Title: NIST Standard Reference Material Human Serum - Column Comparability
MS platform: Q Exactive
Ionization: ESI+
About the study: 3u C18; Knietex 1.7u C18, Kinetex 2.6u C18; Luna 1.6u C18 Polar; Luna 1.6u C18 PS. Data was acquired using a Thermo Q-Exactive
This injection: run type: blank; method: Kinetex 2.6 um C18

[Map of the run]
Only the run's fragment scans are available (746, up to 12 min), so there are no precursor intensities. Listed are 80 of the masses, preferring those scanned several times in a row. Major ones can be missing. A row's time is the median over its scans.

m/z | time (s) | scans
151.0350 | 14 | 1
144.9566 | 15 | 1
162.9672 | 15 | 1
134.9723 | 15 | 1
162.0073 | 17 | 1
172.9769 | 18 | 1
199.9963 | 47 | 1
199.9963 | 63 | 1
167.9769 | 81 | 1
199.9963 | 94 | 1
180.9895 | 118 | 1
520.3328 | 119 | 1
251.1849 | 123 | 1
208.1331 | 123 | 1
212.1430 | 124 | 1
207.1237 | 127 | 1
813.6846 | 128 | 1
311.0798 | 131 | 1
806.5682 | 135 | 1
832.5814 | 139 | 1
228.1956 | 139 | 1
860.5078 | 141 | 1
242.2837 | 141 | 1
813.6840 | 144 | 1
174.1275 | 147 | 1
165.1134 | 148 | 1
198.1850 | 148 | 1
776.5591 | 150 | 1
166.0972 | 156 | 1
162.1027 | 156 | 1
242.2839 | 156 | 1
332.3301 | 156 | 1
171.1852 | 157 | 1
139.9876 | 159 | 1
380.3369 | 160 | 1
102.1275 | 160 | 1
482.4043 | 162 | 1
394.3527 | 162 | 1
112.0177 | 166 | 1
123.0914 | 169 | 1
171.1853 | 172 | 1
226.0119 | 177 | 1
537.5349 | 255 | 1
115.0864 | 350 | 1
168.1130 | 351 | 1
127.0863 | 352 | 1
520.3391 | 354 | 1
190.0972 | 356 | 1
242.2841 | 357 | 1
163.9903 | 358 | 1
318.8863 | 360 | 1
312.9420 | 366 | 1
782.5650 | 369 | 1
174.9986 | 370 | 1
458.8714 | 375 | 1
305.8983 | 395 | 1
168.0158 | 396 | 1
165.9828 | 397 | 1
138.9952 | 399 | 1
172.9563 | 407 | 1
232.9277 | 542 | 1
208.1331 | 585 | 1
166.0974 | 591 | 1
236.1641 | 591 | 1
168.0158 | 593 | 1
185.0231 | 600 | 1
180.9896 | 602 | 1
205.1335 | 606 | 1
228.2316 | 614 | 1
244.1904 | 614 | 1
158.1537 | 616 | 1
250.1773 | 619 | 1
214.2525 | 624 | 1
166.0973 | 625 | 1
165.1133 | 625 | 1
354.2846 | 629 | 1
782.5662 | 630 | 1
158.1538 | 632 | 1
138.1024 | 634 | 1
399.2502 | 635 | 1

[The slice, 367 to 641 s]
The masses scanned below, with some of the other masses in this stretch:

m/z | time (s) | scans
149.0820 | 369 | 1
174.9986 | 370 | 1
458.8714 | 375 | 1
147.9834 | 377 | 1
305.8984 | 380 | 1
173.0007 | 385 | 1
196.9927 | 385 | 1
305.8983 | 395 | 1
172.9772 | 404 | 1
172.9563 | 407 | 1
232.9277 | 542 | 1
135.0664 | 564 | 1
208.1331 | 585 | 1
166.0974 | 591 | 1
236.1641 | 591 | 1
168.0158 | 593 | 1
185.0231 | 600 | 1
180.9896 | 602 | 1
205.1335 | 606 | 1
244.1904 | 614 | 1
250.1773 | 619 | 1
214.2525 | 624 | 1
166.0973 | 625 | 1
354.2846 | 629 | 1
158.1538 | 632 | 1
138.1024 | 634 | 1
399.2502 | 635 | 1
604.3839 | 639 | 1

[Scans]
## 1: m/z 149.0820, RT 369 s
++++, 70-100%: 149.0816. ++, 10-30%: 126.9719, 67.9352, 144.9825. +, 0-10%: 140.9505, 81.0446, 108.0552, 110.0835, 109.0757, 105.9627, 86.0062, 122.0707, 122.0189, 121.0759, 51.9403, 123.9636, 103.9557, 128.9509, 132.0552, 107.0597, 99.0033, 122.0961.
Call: Best ion formula, uncertain: C7H9N4+.

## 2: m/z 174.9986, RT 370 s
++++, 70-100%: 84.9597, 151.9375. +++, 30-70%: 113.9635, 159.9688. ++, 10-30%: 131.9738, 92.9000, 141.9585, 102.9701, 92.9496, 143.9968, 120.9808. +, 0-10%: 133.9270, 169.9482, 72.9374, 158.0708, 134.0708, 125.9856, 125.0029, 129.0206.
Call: Reads as inorganic or metal-containing ion. Estimated probability 0.80.

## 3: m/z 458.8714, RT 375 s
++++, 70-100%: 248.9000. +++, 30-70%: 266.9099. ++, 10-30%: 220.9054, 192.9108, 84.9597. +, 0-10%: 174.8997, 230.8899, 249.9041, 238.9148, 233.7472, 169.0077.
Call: Reads as inorganic or metal-containing ion. Estimated probability 0.80.

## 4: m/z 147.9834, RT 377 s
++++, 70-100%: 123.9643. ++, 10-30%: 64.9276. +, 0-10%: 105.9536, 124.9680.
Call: Reads as inorganic or metal-containing ion. Estimated probability 0.80.

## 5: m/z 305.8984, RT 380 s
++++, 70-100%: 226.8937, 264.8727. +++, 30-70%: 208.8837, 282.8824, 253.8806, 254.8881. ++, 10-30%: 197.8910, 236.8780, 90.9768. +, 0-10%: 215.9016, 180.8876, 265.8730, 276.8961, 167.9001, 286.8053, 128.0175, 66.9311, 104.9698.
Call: Reads as inorganic or metal-containing ion. Estimated probability 0.80.

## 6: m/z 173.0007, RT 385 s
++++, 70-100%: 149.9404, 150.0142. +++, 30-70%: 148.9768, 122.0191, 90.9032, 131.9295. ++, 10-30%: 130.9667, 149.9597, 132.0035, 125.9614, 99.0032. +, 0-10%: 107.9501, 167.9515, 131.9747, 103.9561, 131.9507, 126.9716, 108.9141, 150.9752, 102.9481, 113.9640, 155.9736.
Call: Reads as inorganic or metal-containing ion. Estimated probability 0.80.

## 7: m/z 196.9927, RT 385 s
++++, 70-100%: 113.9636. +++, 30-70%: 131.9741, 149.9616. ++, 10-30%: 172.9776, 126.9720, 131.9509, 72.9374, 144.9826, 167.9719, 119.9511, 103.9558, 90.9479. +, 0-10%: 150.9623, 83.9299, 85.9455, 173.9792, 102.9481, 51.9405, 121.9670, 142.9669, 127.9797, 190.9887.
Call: Reads as inorganic or metal-containing ion. Estimated probability 0.80.

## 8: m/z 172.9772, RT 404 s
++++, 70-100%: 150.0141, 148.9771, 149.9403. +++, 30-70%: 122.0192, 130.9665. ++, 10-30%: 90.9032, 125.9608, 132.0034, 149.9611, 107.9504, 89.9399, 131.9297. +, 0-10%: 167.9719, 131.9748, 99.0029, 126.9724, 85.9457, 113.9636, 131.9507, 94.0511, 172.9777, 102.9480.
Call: Reads as inorganic or metal-containing ion. Estimated probability 0.80.

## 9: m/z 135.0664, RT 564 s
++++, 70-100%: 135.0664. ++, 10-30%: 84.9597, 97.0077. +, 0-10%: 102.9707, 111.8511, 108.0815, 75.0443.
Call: Best ion formula, uncertain: C6H7N4+.

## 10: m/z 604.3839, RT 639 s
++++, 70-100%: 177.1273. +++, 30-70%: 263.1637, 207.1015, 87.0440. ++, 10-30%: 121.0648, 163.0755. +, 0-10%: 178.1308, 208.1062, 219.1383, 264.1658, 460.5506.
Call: Cc1cc(CCC(=O)OCCOCCOCCOC(=O)CCc2cc(C)c(O)c(C(C)(C)C)c2)cc(C(C)(C)C)c1O or a close isomer (C34H50O8, [M+NH4]+). Estimated probability 0.94.
Ranked candidates for C34H50O8 [M+NH4]+: Cc1cc(CCC(=O)OCCOCCOCCOC(=O)CCc2cc(C)c(O)c(C(C)(C)C)c2)cc(C(C)(C)C)c1O 43% | none of these 57%

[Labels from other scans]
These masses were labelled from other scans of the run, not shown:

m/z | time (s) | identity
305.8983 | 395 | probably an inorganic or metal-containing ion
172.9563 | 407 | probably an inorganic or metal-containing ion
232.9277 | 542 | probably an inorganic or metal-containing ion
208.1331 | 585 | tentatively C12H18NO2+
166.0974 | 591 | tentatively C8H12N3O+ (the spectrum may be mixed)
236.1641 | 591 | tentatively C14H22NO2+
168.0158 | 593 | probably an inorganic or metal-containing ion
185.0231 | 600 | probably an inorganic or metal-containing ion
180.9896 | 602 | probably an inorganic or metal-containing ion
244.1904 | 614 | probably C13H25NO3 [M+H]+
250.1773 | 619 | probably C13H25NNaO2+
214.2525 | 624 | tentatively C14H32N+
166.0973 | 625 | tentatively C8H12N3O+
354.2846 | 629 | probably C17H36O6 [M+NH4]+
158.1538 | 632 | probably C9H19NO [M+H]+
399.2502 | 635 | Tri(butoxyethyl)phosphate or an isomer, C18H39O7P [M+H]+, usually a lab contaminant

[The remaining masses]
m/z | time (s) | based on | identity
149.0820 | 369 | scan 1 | tentatively C7H9N4+
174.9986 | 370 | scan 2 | probably an inorganic or metal-containing ion
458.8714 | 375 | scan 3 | probably an inorganic or metal-containing ion
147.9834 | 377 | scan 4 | probably an inorganic or metal-containing ion
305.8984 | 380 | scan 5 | probably an inorganic or metal-containing ion
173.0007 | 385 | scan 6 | probably an inorganic or metal-containing ion
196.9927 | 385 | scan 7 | probably an inorganic or metal-containing ion
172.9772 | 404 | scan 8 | probably an inorganic or metal-containing ion
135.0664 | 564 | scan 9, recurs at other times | tentatively C6H7N4+ (perhaps background, or a peak's tail)
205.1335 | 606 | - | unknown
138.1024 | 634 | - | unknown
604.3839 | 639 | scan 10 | Cc1cc(CCC(=O)OCCOCCOCCOC(=O)CCc2cc(C)c(O)c(C(C)(C)C)c2)cc(C(C)(C)C)c1O or an isomer, C34H50O8 [M+NH4]+, usually a lab contaminant